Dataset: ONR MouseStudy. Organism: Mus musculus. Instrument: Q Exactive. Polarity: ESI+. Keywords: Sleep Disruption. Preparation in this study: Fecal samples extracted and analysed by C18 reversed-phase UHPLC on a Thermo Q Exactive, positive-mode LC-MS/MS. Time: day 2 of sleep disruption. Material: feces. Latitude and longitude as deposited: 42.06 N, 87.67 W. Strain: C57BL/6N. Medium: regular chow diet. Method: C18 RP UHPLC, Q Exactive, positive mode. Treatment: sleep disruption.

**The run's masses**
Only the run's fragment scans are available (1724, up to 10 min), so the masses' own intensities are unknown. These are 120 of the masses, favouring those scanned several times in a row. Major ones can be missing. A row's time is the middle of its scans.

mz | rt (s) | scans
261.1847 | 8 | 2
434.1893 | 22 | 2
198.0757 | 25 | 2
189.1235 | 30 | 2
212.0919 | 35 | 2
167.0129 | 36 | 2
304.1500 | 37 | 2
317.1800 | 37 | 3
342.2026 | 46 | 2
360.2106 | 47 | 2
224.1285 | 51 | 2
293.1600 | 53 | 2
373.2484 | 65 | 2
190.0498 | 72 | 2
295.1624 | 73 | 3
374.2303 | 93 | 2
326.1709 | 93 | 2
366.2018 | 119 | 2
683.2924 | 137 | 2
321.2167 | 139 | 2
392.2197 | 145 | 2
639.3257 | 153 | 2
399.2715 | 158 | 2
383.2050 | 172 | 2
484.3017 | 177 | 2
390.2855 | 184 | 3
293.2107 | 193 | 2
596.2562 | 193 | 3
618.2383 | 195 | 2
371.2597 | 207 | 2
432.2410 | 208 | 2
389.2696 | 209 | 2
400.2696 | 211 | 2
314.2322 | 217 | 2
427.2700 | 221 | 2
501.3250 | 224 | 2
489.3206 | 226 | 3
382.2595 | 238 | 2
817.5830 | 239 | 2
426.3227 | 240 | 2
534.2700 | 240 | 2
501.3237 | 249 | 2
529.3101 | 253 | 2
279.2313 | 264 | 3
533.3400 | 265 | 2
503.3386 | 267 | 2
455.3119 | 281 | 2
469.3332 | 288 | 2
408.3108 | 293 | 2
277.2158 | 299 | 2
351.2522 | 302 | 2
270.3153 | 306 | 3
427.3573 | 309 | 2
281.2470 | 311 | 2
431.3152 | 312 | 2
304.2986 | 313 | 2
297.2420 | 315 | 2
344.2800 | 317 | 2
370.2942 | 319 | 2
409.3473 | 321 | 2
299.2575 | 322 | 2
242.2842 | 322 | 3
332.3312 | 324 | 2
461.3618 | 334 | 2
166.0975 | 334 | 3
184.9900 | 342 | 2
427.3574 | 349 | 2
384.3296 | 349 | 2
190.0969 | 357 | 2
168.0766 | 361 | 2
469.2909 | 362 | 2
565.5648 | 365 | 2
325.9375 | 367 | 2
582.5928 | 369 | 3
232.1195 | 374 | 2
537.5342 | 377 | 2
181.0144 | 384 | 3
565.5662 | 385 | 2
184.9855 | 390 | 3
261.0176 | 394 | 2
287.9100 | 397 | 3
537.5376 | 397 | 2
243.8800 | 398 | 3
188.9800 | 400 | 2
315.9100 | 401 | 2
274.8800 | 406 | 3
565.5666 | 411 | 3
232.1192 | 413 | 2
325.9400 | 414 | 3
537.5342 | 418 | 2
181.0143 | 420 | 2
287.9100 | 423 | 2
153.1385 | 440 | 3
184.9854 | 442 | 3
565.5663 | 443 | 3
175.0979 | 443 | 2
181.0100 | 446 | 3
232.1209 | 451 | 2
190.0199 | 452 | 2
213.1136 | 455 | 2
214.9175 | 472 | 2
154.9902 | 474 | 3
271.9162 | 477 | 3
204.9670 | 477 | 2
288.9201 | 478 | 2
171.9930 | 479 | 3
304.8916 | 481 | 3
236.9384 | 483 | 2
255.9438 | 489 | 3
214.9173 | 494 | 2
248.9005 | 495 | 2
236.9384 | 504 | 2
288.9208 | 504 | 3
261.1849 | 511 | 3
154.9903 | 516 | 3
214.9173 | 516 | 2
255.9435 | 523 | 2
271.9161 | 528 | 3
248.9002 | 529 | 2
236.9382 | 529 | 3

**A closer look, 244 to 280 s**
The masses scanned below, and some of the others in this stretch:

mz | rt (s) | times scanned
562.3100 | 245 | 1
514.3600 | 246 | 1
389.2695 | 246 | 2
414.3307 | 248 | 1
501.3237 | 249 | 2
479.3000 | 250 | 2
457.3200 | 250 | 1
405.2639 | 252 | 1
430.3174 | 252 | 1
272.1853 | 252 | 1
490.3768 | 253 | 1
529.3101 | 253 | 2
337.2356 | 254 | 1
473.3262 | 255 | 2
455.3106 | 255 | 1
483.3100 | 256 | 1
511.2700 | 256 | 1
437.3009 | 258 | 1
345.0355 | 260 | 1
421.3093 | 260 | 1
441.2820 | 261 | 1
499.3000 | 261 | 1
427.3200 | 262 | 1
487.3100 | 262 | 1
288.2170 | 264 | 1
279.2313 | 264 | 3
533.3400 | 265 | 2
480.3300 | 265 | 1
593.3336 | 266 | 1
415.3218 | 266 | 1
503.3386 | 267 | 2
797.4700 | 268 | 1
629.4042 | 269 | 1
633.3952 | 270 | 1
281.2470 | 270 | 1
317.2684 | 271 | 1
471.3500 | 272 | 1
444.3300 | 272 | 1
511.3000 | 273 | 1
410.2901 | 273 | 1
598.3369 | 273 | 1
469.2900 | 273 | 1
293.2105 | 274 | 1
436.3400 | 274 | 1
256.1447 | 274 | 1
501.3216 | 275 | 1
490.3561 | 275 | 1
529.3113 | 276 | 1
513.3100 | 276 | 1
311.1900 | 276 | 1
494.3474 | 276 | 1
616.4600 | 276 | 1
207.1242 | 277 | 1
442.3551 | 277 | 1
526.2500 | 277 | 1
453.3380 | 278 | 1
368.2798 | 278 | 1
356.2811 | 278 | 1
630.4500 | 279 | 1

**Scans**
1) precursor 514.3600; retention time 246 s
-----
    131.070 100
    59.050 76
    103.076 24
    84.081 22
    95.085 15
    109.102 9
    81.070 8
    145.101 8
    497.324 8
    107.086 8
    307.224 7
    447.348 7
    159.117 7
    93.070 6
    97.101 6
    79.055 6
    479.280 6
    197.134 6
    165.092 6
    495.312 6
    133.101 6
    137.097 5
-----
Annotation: Composition C24H52NO10+; not identified further. (p = 1.00).
Annotated peaks: 59.050: C3H7O+ | 79.055: C6H7+ | 81.070: C6H9+ | 93.070: C7H9+ | 95.085: C7H11+ | 97.101: C7H13+ | 103.076: C5H11O2+ | 107.086: C8H11+ | 109.102: C8H13+ | 131.070: C6H11O3+ | 133.101: C10H13+ | 145.101: C11H13+ | 159.117: C12H15+ | 165.092: C10H13O2+ | 197.134: C15H17+

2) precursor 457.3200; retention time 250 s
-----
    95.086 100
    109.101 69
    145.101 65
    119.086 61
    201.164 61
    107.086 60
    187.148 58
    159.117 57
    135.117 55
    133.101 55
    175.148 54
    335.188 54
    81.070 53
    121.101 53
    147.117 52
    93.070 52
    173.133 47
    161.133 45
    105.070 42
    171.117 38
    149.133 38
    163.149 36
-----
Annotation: Best formula C31H40N2O as [M+H]+; not identified further.
Annotated peaks: 81.070: C6H9+ | 93.070: C7H9+ | 95.086: C7H11+ | 105.070: C8H9+ | 107.086: C8H11+ | 109.101: C8H13+ | 119.086: C9H11+ | 121.101: C9H13+ | 133.101: C10H13+ | 135.117: C10H15+ | 145.101: C11H13+ | 147.117: C11H15+ | 149.133: C11H17+ | 159.117: C12H15+ | 161.133: C12H17+ | 163.149: C12H19+ | 171.117: C13H15+ | 173.133: C13H17+ | 175.148: C13H19+ | 187.148: C14H19+ | 201.164: C15H21+

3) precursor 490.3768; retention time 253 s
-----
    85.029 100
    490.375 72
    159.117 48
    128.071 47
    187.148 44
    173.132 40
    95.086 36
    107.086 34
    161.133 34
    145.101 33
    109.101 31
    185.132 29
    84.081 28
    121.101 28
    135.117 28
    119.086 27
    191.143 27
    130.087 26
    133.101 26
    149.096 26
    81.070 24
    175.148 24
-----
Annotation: Small ions: 173.132 C13H17+, 161.133 C12H17+, 159.117 C12H15+, 149.096 C10H13O+, 145.101 C11H13+, 135.117 C10H15+, 133.101 C10H13+, 130.087 C6H12NO2+, 121.101 C9H13+, 119.086 C9H11+, 109.101 C8H13+, 107.086 C8H11+, 95.086 C7H11+, 85.029 C4H5O2+, 84.081 C5H10N+, 81.070 C6H9+. Often a marker: 84.081 (lysine or pipecolate immonium); isomers are possible. Formula: undetermined. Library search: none.

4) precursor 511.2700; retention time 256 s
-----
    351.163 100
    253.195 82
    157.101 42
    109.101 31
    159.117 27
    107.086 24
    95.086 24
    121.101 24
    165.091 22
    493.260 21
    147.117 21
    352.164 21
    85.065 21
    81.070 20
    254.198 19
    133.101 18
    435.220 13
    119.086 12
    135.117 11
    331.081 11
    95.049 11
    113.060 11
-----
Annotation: Ion C27H43O7S+, likely [M+H]+ of C27H42O7S; structure open. (p = 0.96). Class: Steroids and steroid derivatives.
Annotated peaks: 81.070: C6H9+ | 85.065: C5H9O+ | 95.049: C6H7O+ | 95.086: C7H11+ | 107.086: C8H11+ | 109.101: C8H13+ | 113.060: C6H9O2+ | 119.086: C9H11+ | 121.101: C9H13+ | 133.101: C10H13+ | 135.117: C10H15+ | 147.117: C11H15+ | 157.101: C12H13+ | 159.117: C12H15+ | 165.091: C10H13O2+ | 253.195: C19H25+ | 351.163: C19H27O4S+ | 435.220: C24H35O5S+ loss of C3H8O2 | 493.260: C27H41O6S+ loss of H2O

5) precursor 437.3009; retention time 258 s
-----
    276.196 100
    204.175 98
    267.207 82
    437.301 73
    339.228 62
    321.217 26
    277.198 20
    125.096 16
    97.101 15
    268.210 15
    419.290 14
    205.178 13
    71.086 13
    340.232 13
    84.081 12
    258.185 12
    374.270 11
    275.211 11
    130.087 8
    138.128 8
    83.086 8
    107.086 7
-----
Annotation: Ion formula probably C24H41N2O5+. (p = 0.64).
Annotated peaks: 71.086: C5H11+ | 83.086: C6H11+ | 84.081: C5H10N+ | 97.101: C7H13+ | 107.086: C8H11+ | 125.096: C8H13O+ | 130.087: C6H12NO2+ | 138.128: C9H16N+ | 204.175: C14H22N+ | 258.185: C17H24NO+ | 267.207: C15H27N2O2+ | 275.211: C17H27N2O+ | 276.196: C17H26NO2+ | 321.217: C18H29N2O3+ | 339.228: C18H31N2O4+ loss of C6H10O | 374.270: C23H36NO3+ loss of CH5NO2 | 419.290: C24H39N2O4+ loss of H2O | 437.301: C24H41N2O5+ precursor

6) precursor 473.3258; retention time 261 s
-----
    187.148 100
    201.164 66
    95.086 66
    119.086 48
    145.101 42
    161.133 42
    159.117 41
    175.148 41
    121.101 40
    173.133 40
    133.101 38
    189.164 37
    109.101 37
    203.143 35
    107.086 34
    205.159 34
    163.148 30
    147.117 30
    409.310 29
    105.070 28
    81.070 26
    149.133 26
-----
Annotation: Level 3: related to the [M+H]+ ion of ilexgeninA, CC1CCC2(C(=O)O)CCC3(C)C(=CCC4C5(C)CCC(O)C(C)(C(=O)O)C5CCC43C)C2C1(C)O, with -CH2O (-30.0106 Da). Formula C29H44O5, [M+H]+. The scaffold is a hypothesis.
Annotated peaks: 81.070: C6H9+ | 95.086: C7H11+ | 105.070: C8H9+ | 107.086: C8H11+ | 109.101: C8H13+ | 119.086: C9H11+ | 121.101: C9H13+ | 133.101: C10H13+ | 145.101: C11H13+ | 147.117: C11H15+ | 149.133: C11H17+ | 159.117: C12H15+ | 161.133: C12H17+ | 163.148: C12H19+ | 173.133: C13H17+ | 175.148: C13H19+ | 187.148: C14H19+ | 189.164: C14H21+ | 201.164: C15H21+ | 409.310: C28H41O2+ loss of CH2O2 + H2O

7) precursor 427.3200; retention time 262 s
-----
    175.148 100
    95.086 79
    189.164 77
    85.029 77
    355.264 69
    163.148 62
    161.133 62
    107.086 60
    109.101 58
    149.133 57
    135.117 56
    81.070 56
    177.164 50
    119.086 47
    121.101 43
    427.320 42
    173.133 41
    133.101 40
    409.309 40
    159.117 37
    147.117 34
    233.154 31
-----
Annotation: Composition C28H43O3+; not identified further. (p = 1.00).
Annotated peaks: 81.070: C6H9+ | 85.029: C4H5O2+ | 95.086: C7H11+ | 107.086: C8H11+ | 109.101: C8H13+ | 119.086: C9H11+ | 121.101: C9H13+ | 133.101: C10H13+ | 135.117: C10H15+ | 147.117: C11H15+ | 149.133: C11H17+ | 159.117: C12H15+ | 161.133: C12H17+ | 163.148: C12H19+ | 173.133: C13H17+ | 175.148: C13H19+ | 177.164: C13H21+ | 189.164: C14H21+ | 233.154: C15H21O2+ | 355.264: C24H35O2+ loss of C4H8O | 409.309: C28H41O2+ loss of H2O | 427.320: C28H43O3+ precursor

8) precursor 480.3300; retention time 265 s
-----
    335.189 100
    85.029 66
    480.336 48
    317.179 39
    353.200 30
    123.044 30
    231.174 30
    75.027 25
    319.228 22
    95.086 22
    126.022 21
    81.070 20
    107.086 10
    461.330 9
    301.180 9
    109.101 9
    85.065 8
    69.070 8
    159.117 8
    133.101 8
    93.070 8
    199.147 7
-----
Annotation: [M+H]+ of CAR 20:4;O2, C27H45NO6 (rule-based lipid annotation).
Annotated peaks: 69.070: C5H9+ | 81.070: C6H9+ | 85.029: C4H5O2+ | 85.065: C5H9O+ | 93.070: C7H9+ | 95.086: C7H11+ | 107.086: C8H11+ | 109.101: C8H13+ | 123.044: C7H7O2+ | 133.101: C10H13+ | 159.117: C12H15+ | 199.147: C15H19+ | 231.174: C16H23O+ | 319.228: C20H31O3+ | 480.336: C27H46NO6+ precursor

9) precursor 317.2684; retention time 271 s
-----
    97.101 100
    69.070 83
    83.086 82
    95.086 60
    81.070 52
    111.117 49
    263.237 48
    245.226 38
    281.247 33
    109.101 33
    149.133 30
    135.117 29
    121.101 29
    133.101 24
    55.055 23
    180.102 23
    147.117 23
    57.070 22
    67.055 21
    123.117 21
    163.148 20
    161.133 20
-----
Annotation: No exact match. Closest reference: 8-hydroxy-8-(3-octyloxiran-2-yl)octanoic acid, CCCCCCCCC1OC1C(O)CCCCCCC(=O)O ([M+H]+ 315.2530), shifted by +2.0157 (+H2). That gives C18H36O4 ([M+H]+). Treat the relationship as a lead only.
Annotated peaks: 81.070: C6H9+ | 83.086: C6H11+ | 95.086: C7H11+ | 97.101: C7H13+ | 109.101: C8H13+ | 111.117: C8H15+ | 121.101: C9H13+ | 123.117: C9H15+ | 133.101: C10H13+ | 135.117: C10H15+ | 147.117: C11H15+ | 149.133: C11H17+ | 161.133: C12H17+ | 163.148: C12H19+ | 245.226: C18H29+ | 263.237: C18H31O+ loss of 3 H2O | 281.247: C18H33O2+ loss of 2 H2O

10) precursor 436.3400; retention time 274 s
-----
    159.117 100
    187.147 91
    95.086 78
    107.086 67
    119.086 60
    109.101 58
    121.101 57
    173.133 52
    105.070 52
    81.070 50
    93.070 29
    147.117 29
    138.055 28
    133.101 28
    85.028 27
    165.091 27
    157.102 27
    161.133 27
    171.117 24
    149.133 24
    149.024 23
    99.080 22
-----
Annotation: Composition C26H46NO4+; not identified further. (p = 1.00).
Annotated peaks: 81.070: C6H9+ | 85.028: C4H5O2+ | 93.070: C7H9+ | 95.086: C7H11+ | 99.080: C6H11O+ | 105.070: C8H9+ | 107.086: C8H11+ | 109.101: C8H13+ | 119.086: C9H11+ | 121.101: C9H13+ | 133.101: C10H13+ | 147.117: C11H15+ | 149.024: C8H5O3+ | 149.133: C11H17+ | 157.102: C12H13+ | 159.117: C12H15+ | 161.133: C12H17+ | 165.091: C10H13O2+ | 171.117: C13H15+ | 173.133: C13H17+ | 187.147: C14H19+

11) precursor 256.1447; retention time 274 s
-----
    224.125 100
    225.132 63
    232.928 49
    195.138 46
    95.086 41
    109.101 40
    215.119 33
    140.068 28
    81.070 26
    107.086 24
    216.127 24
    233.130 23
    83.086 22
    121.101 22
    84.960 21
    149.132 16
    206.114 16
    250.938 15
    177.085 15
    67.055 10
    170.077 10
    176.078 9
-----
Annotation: Small ions: 149.132 C11H17+, 121.101 C9H13+, 109.101 C8H13+, 107.086 C8H11+, 95.086 C7H11+, 83.086 C6H11+, 81.070 C6H9+, 67.055 C5H7+. Formula: undetermined. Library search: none.

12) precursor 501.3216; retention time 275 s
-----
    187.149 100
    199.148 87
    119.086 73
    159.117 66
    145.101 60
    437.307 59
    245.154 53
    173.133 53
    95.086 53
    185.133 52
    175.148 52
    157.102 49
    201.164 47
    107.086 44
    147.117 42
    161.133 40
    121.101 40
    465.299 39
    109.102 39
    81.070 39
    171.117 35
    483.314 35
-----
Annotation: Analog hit: ilexgeninA | CC1CCC2(C(=O)O)CCC3(C)C(=CCC4C5(C)CCC(O)C(C)(C(=O)O)C5CCC43C)C2C1(C)O | [M+H]+ | delta -2.0157 | -H2. Ion C30H45O6+, neutral C30H44O6. Suggests two fewer hydrogens (one more ring or double bond). The formula is firmer than the structure.
Annotated peaks: 81.070: C6H9+ | 95.086: C7H11+ | 107.086: C8H11+ | 109.102: C8H13+ | 119.086: C9H11+ | 121.101: C9H13+ | 145.101: C11H13+ | 147.117: C11H15+ | 157.102: C12H13+ | 159.117: C12H15+ | 161.133: C12H17+ | 171.117: C13H15+ | 173.133: C13H17+ | 175.148: C13H19+ | 185.133: C14H17+ | 187.149: C14H19+ | 199.148: C15H19+ | 201.164: C15H21+ | 245.154: C16H21O2+ | 437.307: C29H41O3+ loss of CH2O2 + H2O | 465.299: C30H41O4+ loss of 2 H2O

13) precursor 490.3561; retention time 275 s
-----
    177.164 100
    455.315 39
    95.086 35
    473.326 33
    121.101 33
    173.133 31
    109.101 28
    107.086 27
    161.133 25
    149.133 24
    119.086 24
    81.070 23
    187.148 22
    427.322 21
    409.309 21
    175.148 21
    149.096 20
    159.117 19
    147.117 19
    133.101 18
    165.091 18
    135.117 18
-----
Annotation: Ion C29H48NO5+, likely [M+NH4]+ of C29H44O5; structure open. (p = 0.92).
Annotated peaks: 81.070: C6H9+ | 95.086: C7H11+ | 107.086: C8H11+ | 109.101: C8H13+ | 119.086: C9H11+ | 121.101: C9H13+ | 133.101: C10H13+ | 135.117: C10H15+ | 147.117: C11H15+ | 149.096: C10H13O+ | 149.133: C11H17+ | 159.117: C12H15+ | 161.133: C12H17+ | 165.091: C10H13O2+ | 173.133: C13H17+ | 175.148: C13H19+ | 177.164: C13H21+ | 187.148: C14H19+ | 409.309: C28H41O2+ | 427.322: C28H43O3+ loss of CH5NO2 | 455.315: C29H43O4+ loss of H2O + NH3 | 473.326: C29H45O5+ loss of NH3

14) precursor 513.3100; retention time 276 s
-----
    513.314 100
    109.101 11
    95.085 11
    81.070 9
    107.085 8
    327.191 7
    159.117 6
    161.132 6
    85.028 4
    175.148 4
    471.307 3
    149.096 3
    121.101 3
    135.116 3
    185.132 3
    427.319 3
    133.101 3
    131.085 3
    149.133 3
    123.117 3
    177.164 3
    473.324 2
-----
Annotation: Small ions: 161.132 C12H17+, 159.117 C12H15+, 149.133 C11H17+, 135.116 C10H15+, 133.101 C10H13+, 131.085 C10H11+, 123.117 C9H15+, 121.101 C9H13+, 109.101 C8H13+, 107.085 C8H11+, 95.085 C7H11+, 85.028 C4H5O2+, 81.070 C6H9+. Formula candidates: C25H45N4O5S+, score 0.08. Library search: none.

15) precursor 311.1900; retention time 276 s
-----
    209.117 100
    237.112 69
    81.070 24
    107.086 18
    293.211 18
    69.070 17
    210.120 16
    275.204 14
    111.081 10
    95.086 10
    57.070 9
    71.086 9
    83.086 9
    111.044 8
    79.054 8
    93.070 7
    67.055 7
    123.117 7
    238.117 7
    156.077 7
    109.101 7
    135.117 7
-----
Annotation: Small ions: 135.117 C10H15+, 123.117 C9H15+, 109.101 C8H13+, 107.086 C8H11+, 95.086 C7H11+, 93.070 C7H9+, 83.086 C6H11+, 81.070 C6H9+, 79.054 C6H7+, 71.086 C5H11+, 69.070 C5H9+, 67.055 C5H7+, 57.070 C4H9+. Formula: undetermined. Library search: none.

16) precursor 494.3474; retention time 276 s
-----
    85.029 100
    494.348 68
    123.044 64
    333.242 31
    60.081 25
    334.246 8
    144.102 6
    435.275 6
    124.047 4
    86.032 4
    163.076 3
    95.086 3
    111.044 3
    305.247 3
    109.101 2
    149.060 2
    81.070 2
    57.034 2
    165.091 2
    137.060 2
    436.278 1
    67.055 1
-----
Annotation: Level 3: CAR 21:4;O2 | C28H47NO6 | [M+H]+.
Annotated peaks: 60.081: C3H10N+ | 85.029: C4H5O2+ | 123.044: C7H7O2+ | 144.102: C7H14NO2+ | 333.242: C21H33O3+ | 435.275: C25H39O6+ loss of C3H9N | 494.348: C28H48NO6+ precursor

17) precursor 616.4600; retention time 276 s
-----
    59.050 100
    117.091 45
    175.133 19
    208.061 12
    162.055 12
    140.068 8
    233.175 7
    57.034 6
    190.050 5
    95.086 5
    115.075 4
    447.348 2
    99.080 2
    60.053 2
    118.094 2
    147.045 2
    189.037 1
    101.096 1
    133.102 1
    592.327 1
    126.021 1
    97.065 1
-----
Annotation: [M+NH4]+ of C30H62O11, probably PPG (10), CC(O)COC(C)COC(C)COC(C)COC(C)COC(C)COC(C)COC(C)COC(C)COC(C)CO. (p = 0.87). Class: Organooxygen compounds.
Chance of each structure for C30H62O11 [M+NH4]+: 87% PPG (10), CC(O)COC(C)COC(C)COC(C)COC(C)COC(C)COC(C)COC(C)COC(C)COC(C)CO | 4% CC(O)COC(C)COC(C)COC(C)COC(C)COCC(C)OCC(C)OCC(C)OCC(C)OCC(C)O | 9% something else
Annotated peaks: 57.034: C3H5O+ | 59.050: C3H7O+ | 95.086: C7H11+ | 115.075: C6H11O2+ | 117.091: C6H13O2+ | 162.055: C9H8NO2+ | 175.133: C9H19O3+ | 190.050: C10H8NO3+ | 208.061: C10H10NO4+ | 233.175: C12H25O4+

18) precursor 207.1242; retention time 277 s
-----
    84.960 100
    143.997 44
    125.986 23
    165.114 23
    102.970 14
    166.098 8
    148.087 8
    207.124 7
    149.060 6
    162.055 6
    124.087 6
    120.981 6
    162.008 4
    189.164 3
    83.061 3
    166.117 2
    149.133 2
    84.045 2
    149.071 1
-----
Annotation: Ion formula probably C10H15N4O+. The call may need more than this one scan. Much of the strong signal is not assigned to this ion.

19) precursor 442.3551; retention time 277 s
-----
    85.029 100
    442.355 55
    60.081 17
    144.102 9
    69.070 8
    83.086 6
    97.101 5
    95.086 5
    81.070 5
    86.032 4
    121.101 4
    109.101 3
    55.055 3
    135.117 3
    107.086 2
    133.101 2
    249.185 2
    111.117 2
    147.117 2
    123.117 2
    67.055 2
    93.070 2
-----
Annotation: acylcarnitine; CAR 18:1;O; C25H47NO5; [M+H]+.
Annotated peaks: 60.081: C3H10N+ | 69.070: C5H9+ | 81.070: C6H9+ | 83.086: C6H11+ | 85.029: C4H5O2+ | 95.086: C7H11+ | 97.101: C7H13+ | 144.102: C7H14NO2+ | 442.355: C25H48NO5+ precursor

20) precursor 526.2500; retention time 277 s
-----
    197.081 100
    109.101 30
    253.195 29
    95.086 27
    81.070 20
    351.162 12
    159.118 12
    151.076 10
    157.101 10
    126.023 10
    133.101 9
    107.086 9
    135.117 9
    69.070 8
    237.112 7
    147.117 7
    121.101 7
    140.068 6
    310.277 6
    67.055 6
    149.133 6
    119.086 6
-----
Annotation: Ion formula probably C26H40NO8S+. (p = 0.74).
Annotated peaks: 67.055: C5H7+ | 69.070: C5H9+ | 81.070: C6H9+ | 95.086: C7H11+ | 107.086: C8H11+ | 109.101: C8H13+ | 119.086: C9H11+ | 121.101: C9H13+ | 126.023: C2H8NO3S+ | 133.101: C10H13+ | 135.117: C10H15+ | 147.117: C11H15+ | 149.133: C11H17+ | 151.076: C9H11O2+ | 157.101: C12H13+ | 159.118: C12H15+ | 197.081: C10H13O4+ | 237.112: C13H17O4+ | 253.195: C19H25+ | 351.162: C19H27O4S+

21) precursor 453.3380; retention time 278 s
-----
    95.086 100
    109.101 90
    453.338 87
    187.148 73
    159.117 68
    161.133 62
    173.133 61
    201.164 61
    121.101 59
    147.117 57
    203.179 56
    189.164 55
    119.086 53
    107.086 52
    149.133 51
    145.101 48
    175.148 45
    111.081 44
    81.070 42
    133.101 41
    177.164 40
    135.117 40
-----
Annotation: Composition C30H45O3+; not identified further. (p = 1.00).
Annotated peaks: 81.070: C6H9+ | 95.086: C7H11+ | 107.086: C8H11+ | 109.101: C8H13+ | 111.081: C7H11O+ | 119.086: C9H11+ | 121.101: C9H13+ | 133.101: C10H13+ | 135.117: C10H15+ | 145.101: C11H13+ | 147.117: C11H15+ | 149.133: C11H17+ | 159.117: C12H15+ | 161.133: C12H17+ | 173.133: C13H17+ | 175.148: C13H19+ | 177.164: C13H21+ | 187.148: C14H19+ | 189.164: C14H21+ | 201.164: C15H21+ | 203.179: C15H23+ | 453.338: C30H45O3+ precursor

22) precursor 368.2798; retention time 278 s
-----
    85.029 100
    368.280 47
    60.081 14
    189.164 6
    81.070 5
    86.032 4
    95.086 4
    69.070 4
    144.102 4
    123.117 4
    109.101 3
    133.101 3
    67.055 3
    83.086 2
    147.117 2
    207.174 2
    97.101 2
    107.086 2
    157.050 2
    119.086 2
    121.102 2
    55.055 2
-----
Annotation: acylcarnitine; CAR 14:2; C21H37NO4; [M+H]+.
Annotated peaks: 60.081: C3H10N+ | 81.070: C6H9+ | 85.029: C4H5O2+ | 95.086: C7H11+ | 189.164: C14H21+ | 368.280: C21H38NO4+ precursor

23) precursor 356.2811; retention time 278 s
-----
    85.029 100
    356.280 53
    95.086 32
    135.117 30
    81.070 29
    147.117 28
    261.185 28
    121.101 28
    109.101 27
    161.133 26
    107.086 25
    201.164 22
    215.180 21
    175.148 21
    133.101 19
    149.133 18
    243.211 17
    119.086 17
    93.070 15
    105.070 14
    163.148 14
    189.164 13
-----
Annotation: Level 3: CAR 13:1 | C20H37NO4 | [M+H]+.
Annotated peaks: 81.070: C6H9+ | 85.029: C4H5O2+ | 93.070: C7H9+ | 95.086: C7H11+ | 105.070: C8H9+ | 107.086: C8H11+ | 109.101: C8H13+ | 119.086: C9H11+ | 121.101: C9H13+ | 133.101: C10H13+ | 135.117: C10H15+ | 147.117: C11H15+ | 149.133: C11H17+ | 161.133: C12H17+ | 163.148: C12H19+ | 175.148: C13H19+ | 189.164: C14H21+ | 243.211: C18H27+ | 261.185: C17H25O2+ | 356.280: C20H38NO4+ precursor

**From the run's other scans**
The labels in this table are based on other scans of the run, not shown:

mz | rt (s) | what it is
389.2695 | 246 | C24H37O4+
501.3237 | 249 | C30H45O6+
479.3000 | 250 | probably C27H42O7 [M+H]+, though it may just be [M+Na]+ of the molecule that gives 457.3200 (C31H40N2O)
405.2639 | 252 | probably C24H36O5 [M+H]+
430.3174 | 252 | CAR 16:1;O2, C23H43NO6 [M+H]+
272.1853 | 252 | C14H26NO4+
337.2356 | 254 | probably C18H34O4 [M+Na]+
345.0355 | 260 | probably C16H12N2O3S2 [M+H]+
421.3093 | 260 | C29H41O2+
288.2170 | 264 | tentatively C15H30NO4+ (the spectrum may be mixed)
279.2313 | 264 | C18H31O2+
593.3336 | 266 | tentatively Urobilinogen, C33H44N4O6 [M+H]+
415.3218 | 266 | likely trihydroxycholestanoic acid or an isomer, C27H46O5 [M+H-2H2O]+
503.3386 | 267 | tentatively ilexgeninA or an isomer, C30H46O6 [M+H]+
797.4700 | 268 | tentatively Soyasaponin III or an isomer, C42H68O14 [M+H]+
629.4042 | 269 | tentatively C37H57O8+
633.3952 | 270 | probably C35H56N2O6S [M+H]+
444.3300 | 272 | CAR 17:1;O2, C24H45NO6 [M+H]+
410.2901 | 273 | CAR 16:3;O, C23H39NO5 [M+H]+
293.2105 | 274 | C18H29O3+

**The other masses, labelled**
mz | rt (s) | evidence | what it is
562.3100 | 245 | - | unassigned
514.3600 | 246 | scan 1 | C24H52NO10+
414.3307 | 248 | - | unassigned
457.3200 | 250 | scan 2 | probably C31H40N2O [M+H]+
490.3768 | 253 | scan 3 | unassigned
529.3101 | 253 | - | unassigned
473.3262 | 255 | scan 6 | probably C29H44O5 [M+H]+
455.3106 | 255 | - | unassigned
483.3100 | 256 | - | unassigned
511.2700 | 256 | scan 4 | probably C27H42O7S [M+H]+
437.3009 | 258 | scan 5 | tentatively C24H41N2O5+
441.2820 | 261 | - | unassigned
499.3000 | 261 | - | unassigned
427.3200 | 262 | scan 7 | C28H43O3+
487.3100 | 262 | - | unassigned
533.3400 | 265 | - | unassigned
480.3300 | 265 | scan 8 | CAR 20:4;O2, C27H45NO6 [M+H]+
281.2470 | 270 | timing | probably [M+H-2H2O]+ of the molecule that gives 317.2684 (C18H36O4)
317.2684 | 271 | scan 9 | probably C18H36O4 [M+H]+
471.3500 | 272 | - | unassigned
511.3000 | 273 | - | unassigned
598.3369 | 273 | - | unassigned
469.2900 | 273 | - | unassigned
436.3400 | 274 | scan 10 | C26H46NO4+
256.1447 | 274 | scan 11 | unassigned
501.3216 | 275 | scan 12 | probably C30H44O6 [M+H]+
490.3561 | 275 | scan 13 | probably C29H44O5 [M+NH4]+
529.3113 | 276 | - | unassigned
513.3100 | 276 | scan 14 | unassigned
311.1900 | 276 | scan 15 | unassigned
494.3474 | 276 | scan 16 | CAR 21:4;O2, C28H47NO6 [M+H]+
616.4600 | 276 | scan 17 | likely PPG (10), C30H62O11 [M+NH4]+, usually a lab contaminant
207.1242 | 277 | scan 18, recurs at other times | tentatively C10H15N4O+ (the spectrum may be mixed) (perhaps background, or a peak's tail)
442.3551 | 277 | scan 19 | CAR 18:1;O, C25H47NO5 [M+H]+
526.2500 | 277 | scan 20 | tentatively C26H40NO8S+
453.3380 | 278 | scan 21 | C30H45O3+
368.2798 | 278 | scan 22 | CAR 14:2, C21H37NO4 [M+H]+
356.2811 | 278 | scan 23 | CAR 13:1, C20H37NO4 [M+H]+
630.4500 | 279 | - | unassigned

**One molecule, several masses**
- At 271 s, 2 masses probably come from one molecule, C18H36O4: 317.2684 [M+H]+ and 281.2470 [M+H-2H2O]+.